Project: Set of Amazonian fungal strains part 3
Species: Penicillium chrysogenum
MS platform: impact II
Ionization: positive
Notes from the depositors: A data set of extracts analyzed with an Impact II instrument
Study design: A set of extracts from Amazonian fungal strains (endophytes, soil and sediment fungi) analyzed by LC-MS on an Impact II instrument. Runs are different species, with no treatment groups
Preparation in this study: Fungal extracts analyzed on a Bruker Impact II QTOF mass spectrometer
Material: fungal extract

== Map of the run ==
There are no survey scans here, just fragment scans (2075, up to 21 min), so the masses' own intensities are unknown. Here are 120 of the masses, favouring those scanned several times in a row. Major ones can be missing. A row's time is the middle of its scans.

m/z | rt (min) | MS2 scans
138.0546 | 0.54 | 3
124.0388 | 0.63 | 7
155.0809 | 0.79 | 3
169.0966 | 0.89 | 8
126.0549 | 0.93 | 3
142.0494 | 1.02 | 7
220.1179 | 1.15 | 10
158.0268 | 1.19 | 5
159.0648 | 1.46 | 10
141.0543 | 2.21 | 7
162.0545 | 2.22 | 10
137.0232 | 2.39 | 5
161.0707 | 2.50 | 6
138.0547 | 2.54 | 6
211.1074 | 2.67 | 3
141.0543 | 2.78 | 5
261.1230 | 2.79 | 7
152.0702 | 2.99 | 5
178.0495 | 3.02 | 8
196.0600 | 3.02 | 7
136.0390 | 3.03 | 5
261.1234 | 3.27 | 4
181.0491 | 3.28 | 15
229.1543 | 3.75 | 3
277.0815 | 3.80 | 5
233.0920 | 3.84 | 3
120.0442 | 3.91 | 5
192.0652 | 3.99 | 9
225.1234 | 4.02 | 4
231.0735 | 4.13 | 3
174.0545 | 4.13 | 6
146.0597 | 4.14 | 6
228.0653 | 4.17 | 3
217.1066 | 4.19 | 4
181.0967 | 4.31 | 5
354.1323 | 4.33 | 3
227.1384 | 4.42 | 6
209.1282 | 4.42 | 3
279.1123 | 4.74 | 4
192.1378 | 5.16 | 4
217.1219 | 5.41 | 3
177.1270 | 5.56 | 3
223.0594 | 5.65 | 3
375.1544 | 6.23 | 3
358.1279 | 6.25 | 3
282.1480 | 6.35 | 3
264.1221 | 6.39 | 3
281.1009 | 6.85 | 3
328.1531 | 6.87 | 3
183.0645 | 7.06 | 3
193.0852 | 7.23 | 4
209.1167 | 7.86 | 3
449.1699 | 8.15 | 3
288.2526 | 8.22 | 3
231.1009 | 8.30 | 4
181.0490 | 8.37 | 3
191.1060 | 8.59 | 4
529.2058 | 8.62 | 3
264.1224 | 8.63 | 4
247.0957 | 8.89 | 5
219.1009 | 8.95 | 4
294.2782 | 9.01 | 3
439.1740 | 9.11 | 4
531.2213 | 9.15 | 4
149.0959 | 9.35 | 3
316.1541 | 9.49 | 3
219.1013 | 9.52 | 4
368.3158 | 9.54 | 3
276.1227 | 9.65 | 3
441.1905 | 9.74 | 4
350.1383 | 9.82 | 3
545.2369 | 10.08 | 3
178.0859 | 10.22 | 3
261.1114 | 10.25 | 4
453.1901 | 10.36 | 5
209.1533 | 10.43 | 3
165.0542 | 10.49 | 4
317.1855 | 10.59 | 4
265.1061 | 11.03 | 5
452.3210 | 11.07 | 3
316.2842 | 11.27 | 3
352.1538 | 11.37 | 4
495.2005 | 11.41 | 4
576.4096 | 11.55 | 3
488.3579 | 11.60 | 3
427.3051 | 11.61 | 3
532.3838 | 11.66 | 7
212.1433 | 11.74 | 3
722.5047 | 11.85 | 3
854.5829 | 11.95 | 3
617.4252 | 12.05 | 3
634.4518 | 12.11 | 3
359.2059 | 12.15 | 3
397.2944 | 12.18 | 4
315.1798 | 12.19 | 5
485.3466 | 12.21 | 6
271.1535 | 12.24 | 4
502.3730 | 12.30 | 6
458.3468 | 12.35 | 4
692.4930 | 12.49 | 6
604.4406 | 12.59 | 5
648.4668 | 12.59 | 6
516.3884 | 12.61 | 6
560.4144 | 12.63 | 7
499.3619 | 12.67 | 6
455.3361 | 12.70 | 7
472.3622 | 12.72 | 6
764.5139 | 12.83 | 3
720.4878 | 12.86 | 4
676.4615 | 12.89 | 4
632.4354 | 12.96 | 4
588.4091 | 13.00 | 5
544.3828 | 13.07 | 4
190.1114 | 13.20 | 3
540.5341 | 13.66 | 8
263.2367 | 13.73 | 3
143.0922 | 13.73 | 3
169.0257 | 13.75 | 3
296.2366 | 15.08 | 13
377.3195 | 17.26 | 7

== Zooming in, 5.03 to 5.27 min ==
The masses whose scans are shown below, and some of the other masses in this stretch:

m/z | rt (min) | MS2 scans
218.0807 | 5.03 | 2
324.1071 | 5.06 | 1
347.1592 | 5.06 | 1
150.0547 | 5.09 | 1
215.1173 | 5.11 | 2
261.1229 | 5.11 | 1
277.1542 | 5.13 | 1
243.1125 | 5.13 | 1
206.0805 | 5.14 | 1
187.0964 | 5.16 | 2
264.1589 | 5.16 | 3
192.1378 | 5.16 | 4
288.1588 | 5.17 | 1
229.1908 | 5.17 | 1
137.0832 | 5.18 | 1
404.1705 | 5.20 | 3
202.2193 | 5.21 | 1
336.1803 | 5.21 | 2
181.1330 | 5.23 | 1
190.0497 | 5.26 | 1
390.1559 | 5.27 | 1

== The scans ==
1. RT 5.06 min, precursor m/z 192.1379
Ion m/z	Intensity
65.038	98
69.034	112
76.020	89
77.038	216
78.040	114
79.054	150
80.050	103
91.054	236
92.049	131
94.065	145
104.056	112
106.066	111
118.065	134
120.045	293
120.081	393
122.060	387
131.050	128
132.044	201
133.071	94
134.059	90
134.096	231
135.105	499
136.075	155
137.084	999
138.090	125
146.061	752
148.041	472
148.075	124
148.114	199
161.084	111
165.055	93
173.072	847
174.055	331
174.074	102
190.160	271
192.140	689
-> C12H18NO+; most likely C12H17NO as [M+H]+. No structure assigned. Estimated probability 0.77.
Peaks:
- 65.038 = C5H5+
- 69.034 = C4H5O+
- 77.038 = C6H5+
- 79.054 = C6H7+
- 80.050 = C5H6N+
- 91.054 = C7H7+
- 92.049 = C6H6N+
- 94.065 = C6H8N+ (C6H10O lost)
- 106.066 = C7H8N+ (C5H10O lost)
- 118.065 = C8H8N+ (C4H10O lost)
- 120.045 = C7H6NO+ (C5H12 lost)
- 120.081 = C8H10N+ (C4H8O lost)
- 122.060 = C7H8NO+ (C5H10 lost)
- 134.059 = C8H8NO+ (C4H10 lost)
- 134.096 = C9H12N+ (C3H6O lost)
- 135.105 = C9H13N+•
- 136.075 = C8H10NO+ (C4H8 lost)
- 137.084 = C8H11NO+•
- 192.140 = precursor

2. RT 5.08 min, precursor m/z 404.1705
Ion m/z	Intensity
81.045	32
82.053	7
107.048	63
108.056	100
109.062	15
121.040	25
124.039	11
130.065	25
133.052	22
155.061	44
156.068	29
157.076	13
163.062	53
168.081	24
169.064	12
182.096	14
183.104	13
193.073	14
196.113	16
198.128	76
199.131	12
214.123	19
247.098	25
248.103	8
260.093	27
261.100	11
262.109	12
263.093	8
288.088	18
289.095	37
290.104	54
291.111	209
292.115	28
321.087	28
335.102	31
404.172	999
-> By mass alone: 157.076 C10H9N2+, 130.065 C9H8N+, 81.045 C4H5N2+. Tentative formulas, best first: C22H22N5O3+ 0.26.

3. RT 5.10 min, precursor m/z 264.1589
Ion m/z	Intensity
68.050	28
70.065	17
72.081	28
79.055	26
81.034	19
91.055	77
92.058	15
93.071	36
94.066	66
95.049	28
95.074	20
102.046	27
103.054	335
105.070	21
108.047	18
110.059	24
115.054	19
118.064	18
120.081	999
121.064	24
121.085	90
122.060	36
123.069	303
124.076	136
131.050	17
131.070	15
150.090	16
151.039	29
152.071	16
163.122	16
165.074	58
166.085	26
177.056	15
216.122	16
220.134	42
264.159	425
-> C15H22NO3+; most likely C15H21NO3 as [M+H]+. No structure assigned. Estimated probability 0.95.
Peaks:
- 91.055 = C7H7+
- 103.054 = C8H7+
- 120.081 = C8H10N+
- 123.069 = C7H9NO+•
- 124.076 = C7H10NO+
- 220.134 = C13H18NO2+ (C2H4O lost)
- 264.159 = precursor

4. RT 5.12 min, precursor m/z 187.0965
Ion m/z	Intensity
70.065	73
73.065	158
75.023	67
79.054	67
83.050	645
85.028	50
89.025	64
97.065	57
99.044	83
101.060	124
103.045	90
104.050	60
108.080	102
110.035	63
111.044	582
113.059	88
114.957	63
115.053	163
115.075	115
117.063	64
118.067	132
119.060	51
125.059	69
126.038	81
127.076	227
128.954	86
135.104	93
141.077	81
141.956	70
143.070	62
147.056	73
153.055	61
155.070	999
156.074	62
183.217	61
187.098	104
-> C9H15O4+; most likely C9H14O4 as [M+H]+. No structure assigned. Estimated probability 0.74.
Peaks:
- 73.065 = C4H9O+
- 79.054 = C6H7+
- 83.050 = C5H7O+
- 85.028 = C4H5O2+
- 97.065 = C6H9O+ (C3H6O3 lost)
- 99.044 = C5H7O2+ (C4H8O2 lost)
- 101.060 = C5H9O2+ (C4H6O2 lost)
- 111.044 = C6H7O2+ (C3H8O2 lost)
- 113.059 = C6H9O2+ (C3H6O2 lost)
- 115.075 = C6H11O2+ (C3H4O2 lost)
- 125.059 = C7H9O2+ (C2H6O2 lost)
- 127.076 = C7H11O2+ (C2H4O2 lost)
- 143.070 = C7H11O3+ (C2H4O lost)
- 153.055 = C8H9O3+
- 155.070 = C8H11O3+ (CH4O lost)
- 187.098 = precursor
Candidates, with the chance of each:
- methyl 1,4-dioxaspiro[4.4]nonane-8-carboxylate, COC(=O)C1CCC2(C1)OCCO2 as [M+H]+ (14%)
- COC1OCC2OC(C)(C)OC2C1O as [M+H-H2O]+ (7%)
- COC1=C(C)C(=O)OCC1C(C)O as [M+H]+ (3%)
- something else (76%)

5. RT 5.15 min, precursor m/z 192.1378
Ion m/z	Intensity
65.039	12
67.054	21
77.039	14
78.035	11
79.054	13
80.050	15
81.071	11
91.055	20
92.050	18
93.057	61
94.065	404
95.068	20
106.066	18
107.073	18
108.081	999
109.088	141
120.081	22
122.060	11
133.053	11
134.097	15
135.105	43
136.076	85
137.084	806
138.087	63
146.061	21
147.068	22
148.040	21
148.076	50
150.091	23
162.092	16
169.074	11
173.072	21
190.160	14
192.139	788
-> C12H18NO+; most likely C12H17NO as [M+H]+. No structure assigned. Estimated probability 0.96.
Peaks:
- 94.065 = C6H8N+ (C6H10O lost)
- 108.081 = C7H10N+ (C5H8O lost)
- 136.076 = C8H10NO+ (C4H8 lost)
- 137.084 = C8H11NO+•
- 148.076 = C9H10NO+ (C3H8 lost)
- 192.139 = precursor

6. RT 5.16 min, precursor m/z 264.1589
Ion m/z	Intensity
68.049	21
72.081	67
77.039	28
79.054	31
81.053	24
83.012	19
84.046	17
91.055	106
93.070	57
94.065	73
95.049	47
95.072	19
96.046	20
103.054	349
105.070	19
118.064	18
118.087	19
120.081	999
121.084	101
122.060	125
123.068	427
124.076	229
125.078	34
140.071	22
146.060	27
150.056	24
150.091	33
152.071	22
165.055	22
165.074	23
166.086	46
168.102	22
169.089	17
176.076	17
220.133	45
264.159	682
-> C15H22NO3+; most likely C15H21NO3 as [M+H]+. No structure assigned. Estimated probability 0.96.
Peaks:
- 72.081 = C4H10N+
- 91.055 = C7H7+
- 93.070 = C7H9+
- 94.065 = C6H8N+
- 95.049 = C6H7O+
- 103.054 = C8H7+
- 120.081 = C8H10N+
- 122.060 = C7H8NO+
- 123.068 = C7H9NO+•
- 124.076 = C7H10NO+
- 166.086 = C9H12NO2+ (C6H10O lost)
- 220.133 = C13H18NO2+ (C2H4O lost)
- 264.159 = precursor

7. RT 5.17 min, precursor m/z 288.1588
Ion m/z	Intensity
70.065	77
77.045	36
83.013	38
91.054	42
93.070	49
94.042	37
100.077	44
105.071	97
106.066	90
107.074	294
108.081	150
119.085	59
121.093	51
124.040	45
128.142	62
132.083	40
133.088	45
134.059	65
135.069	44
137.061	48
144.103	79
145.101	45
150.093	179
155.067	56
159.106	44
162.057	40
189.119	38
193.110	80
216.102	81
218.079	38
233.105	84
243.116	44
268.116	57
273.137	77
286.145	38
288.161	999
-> C17H22NO3+; most likely C17H21NO3 as [M+H]+. No structure assigned. Estimated probability 0.86.
Peaks:
- 70.065 = C4H8N+
- 83.013 = C4H3O2+
- 91.054 = C7H7+
- 93.070 = C7H9+
- 94.042 = C6H6O+•
- 105.071 = C8H9+
- 107.074 = C7H9N+•
- 108.081 = C7H10N+
- 119.085 = C9H11+
- 124.040 = C6H6NO2+
- 134.059 = C8H8NO+
- 144.103 = C7H14NO2+
- 145.101 = C11H13+
- 193.110 = C11H15NO2+•
- 216.102 = C13H14NO2+ (C4H8O lost)
- 233.105 = C13H15NO3+•
- 273.137 = C16H19NO3+•
- 288.161 = precursor

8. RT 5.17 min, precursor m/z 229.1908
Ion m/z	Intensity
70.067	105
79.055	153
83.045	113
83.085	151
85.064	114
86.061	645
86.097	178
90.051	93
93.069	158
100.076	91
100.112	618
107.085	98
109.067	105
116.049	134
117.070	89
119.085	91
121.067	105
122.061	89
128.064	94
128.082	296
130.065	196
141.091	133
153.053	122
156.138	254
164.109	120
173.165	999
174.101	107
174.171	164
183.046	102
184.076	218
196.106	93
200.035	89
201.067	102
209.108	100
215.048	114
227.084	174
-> C12H25N2O2+; most likely C12H24N2O2 as [M+H]+. No structure assigned. Estimated probability 0.72.
Peaks:
- 79.055 = C6H7+
- 83.085 = C6H11+
- 85.064 = C5H9O+
- 86.061 = C4H8NO+
- 86.097 = C5H12N+
- 93.069 = C7H9+
- 100.076 = C5H10NO+
- 100.112 = C6H14N+
- 107.085 = C8H11+
- 117.070 = C9H9+
- 119.085 = C9H11+
- 141.091 = C8H13O2+ (C4H12N2 lost)
- 156.138 = C9H18NO+ (C3H7NO lost)
- 173.165 = C9H21N2O+ (C3H4O lost)
Candidates for C12H24N2O2 [M+H]+, with the chance of each:
- N-[6-(propanoylamino)hexyl]propanamide, CCC(=O)NCCCCCCNC(=O)CC (29%)
- N-[3,3-dimethyl-2-(propanoylamino)butyl]propanamide, CCC(=O)NCC(NC(=O)CC)C(C)(C)C (3%)
- something else (68%)

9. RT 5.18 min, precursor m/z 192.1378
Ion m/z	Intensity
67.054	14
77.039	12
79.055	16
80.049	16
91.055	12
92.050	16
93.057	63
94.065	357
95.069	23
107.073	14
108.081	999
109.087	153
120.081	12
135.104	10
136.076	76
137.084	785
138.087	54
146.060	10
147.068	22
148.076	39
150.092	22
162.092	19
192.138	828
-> C12H18NO+; most likely C12H17NO as [M+H]+. No structure assigned. Estimated probability 0.96.
Peaks:
- 94.065 = C6H8N+ (C6H10O lost)
- 108.081 = C7H10N+ (C5H8O lost)
- 136.076 = C8H10NO+ (C4H8 lost)
- 137.084 = C8H11NO+•
- 192.138 = precursor

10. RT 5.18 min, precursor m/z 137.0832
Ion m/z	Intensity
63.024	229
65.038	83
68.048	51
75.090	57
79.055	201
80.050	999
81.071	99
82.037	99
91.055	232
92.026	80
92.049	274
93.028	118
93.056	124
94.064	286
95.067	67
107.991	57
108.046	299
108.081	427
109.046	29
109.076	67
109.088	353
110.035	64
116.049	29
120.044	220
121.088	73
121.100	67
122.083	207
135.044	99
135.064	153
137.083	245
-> Mass differences fit CO to 109.088. By mass alone: 109.076 C6H9N2+, 108.081 C7H10N+, 92.049 C6H6N+, 91.055 C7H7+, 80.050 C5H6N+, 79.055 C6H7+, 65.038 C5H5+.

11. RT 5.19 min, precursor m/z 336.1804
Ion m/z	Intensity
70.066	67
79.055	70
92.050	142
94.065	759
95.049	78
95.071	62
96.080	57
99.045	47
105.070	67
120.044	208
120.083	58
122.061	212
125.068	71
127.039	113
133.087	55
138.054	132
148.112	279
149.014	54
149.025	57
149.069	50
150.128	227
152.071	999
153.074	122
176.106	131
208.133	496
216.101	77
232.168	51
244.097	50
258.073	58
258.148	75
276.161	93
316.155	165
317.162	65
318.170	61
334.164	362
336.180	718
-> C18H26NO5+; most likely C18H25NO5 as [M+H]+. No structure assigned. Estimated probability 0.72.
Peaks:
- 70.066 = C4H8N+
- 79.055 = C6H7+
- 92.050 = C6H6N+
- 94.065 = C6H8N+
- 95.049 = C6H7O+
- 96.080 = C6H10N+
- 105.070 = C8H9+
- 120.044 = C7H6NO+
- 122.061 = C7H8NO+
- 127.039 = C6H7O3+
- 138.054 = C7H8NO2+
- 148.112 = C10H14N+
- 150.128 = C10H16N+
- 152.071 = C8H10NO2+
- 176.106 = C11H14NO+
- 208.133 = C12H18NO2+
- 258.148 = C16H20NO2+ (C2H6O3 lost)
- 276.161 = C16H22NO3+ (C2H4O2 lost)
- 318.170 = C18H24NO4+ (H2O lost)
- 336.180 = precursor

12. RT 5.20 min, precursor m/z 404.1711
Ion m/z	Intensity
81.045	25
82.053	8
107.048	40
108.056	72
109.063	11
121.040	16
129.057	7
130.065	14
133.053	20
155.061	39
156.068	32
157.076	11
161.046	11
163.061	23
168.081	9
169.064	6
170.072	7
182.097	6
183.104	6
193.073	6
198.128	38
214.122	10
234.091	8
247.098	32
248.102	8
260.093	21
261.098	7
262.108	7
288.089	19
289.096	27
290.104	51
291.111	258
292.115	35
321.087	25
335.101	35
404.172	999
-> By mass alone: 130.065 C9H8N+, 81.045 C4H5N2+. Tentative formulas, best first: C22H22N5O3+ 0.09.

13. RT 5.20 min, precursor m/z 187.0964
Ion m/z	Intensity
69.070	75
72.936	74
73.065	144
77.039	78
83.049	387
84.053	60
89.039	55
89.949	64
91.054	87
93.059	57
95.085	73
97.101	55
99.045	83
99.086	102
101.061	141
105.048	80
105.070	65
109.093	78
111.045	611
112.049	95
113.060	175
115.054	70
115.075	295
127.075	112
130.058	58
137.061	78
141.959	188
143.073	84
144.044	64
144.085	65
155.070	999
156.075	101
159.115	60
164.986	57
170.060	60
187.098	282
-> C9H15O4+; most likely C9H14O4 as [M+H]+. No structure assigned. Estimated probability 0.72.
Peaks:
- 69.070 = C5H9+
- 73.065 = C4H9O+
- 77.039 = C6H5+
- 83.049 = C5H7O+
- 89.039 = C7H5+
- 91.054 = C7H7+
- 95.085 = C7H11+ (C2H4O4 lost)
- 97.101 = C7H13+ (C2H2O4 lost)
- 99.045 = C5H7O2+ (C4H8O2 lost)
- 101.061 = C5H9O2+ (C4H6O2 lost)
- 105.070 = C8H9+
- 111.045 = C6H7O2+ (C3H8O2 lost)
- 113.060 = C6H9O2+ (C3H6O2 lost)
- 115.054 = C9H7+
- 115.075 = C6H11O2+ (C3H4O2 lost)
- 127.075 = C7H11O2+ (C2H4O2 lost)
- 155.070 = C8H11O3+ (CH4O lost)
- 187.098 = precursor

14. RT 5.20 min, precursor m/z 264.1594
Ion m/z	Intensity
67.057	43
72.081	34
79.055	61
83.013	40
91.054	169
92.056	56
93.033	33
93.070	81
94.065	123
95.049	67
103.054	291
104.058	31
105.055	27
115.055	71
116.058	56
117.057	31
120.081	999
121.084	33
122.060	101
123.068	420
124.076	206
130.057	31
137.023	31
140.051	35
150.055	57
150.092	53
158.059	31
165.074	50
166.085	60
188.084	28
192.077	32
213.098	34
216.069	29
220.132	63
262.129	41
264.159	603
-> C15H22NO3+; most likely C15H21NO3 as [M+H]+. No structure assigned. Estimated probability 0.95.
Peaks:
- 79.055 = C6H7+
- 91.054 = C7H7+
- 93.070 = C7H9+
- 94.065 = C6H8N+
- 95.049 = C6H7O+
- 103.054 = C8H7+
- 115.055 = C9H7+
- 120.081 = C8H10N+
- 122.060 = C7H8NO+
- 123.068 = C7H9NO+•
- 124.076 = C7H10NO+
- 150.055 = C8H8NO2+
- 150.092 = C9H12NO+
- 166.085 = C9H12NO2+ (C6H10O lost)
- 220.132 = C13H18NO2+ (C2H4O lost)
- 264.159 = precursor

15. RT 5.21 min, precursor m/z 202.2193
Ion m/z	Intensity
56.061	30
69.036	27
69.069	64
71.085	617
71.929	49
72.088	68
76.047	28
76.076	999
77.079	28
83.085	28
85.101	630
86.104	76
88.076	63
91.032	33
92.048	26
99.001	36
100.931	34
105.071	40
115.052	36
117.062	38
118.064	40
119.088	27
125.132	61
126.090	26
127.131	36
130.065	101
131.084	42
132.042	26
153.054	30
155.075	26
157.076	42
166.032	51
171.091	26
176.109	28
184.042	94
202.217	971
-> Not annotated.

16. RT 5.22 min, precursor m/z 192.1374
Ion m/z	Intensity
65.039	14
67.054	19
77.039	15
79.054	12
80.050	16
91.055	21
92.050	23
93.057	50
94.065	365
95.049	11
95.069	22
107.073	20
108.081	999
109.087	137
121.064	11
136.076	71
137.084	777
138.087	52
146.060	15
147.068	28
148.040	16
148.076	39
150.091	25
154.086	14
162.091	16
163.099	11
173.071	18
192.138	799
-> C12H18NO+; most likely C12H17NO as [M+H]+. No structure assigned. Estimated probability 0.96.
Peaks:
- 94.065 = C6H8N+ (C6H10O lost)
- 108.081 = C7H10N+ (C5H8O lost)
- 136.076 = C8H10NO+ (C4H8 lost)
- 137.084 = C8H11NO+•
- 192.138 = precursor

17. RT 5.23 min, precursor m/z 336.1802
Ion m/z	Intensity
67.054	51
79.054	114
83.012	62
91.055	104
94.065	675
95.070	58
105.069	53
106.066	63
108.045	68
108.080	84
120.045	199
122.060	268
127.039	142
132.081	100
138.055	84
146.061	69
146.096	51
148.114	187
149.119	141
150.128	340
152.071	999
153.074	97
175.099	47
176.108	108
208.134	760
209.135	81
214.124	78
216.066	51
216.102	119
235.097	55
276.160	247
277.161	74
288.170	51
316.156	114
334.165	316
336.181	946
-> C18H26NO5+; most likely C18H25NO5 as [M+H]+. No structure assigned. Estimated probability 0.72.
Peaks:
- 67.054 = C5H7+
- 79.054 = C6H7+
- 83.012 = C4H3O2+
- 91.055 = C7H7+
- 94.065 = C6H8N+
- 105.069 = C8H9+
- 106.066 = C7H8N+
- 108.045 = C6H6NO+
- 108.080 = C7H10N+
- 120.045 = C7H6NO+
- 122.060 = C7H8NO+
- 127.039 = C6H7O3+
- 132.081 = C9H10N+
- 138.055 = C7H8NO2+
- 146.096 = C10H12N+
- 150.128 = C10H16N+
- 152.071 = C8H10NO2+
- 176.108 = C11H14NO+
- 208.134 = C12H18NO2+
- 214.124 = C14H16NO+
- 216.102 = C13H14NO2+
- 235.097 = C13H15O4+
- 276.160 = C16H22NO3+ (C2H4O2 lost)
- 336.181 = precursor

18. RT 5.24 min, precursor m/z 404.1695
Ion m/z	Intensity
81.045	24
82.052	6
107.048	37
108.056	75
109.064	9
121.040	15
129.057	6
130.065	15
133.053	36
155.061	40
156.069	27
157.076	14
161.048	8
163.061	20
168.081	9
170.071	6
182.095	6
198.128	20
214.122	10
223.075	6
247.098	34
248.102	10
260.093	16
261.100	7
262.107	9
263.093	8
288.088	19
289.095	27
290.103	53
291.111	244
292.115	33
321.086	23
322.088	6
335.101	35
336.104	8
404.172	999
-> By mass alone: 157.076 C10H9N2+, 130.065 C9H8N+, 81.045 C4H5N2+. Tentative formulas, best first: C22H22N5O3+ 0.09.

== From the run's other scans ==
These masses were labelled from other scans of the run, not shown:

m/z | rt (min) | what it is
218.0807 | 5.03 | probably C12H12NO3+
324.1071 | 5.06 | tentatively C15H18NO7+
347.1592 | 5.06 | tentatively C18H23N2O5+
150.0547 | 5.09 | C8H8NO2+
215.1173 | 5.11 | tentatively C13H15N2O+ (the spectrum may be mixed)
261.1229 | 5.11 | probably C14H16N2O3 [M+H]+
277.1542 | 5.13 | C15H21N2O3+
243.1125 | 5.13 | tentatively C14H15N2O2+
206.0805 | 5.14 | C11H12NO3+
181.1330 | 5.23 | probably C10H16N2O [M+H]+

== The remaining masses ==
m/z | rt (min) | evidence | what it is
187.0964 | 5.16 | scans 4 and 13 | probably C9H14O4 [M+H]+
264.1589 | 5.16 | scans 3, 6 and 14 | probably C15H21NO3 [M+H]+
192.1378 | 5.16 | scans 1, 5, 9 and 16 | probably C12H17NO [M+H]+
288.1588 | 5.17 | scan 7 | probably C17H21NO3 [M+H]+
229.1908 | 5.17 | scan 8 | probably C12H24N2O2 [M+H]+
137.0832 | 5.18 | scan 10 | no label
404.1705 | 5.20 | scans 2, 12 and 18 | no label
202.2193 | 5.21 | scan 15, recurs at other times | no label (perhaps background, or a peak's tail)
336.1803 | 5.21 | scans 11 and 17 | probably C18H25NO5 [M+H]+
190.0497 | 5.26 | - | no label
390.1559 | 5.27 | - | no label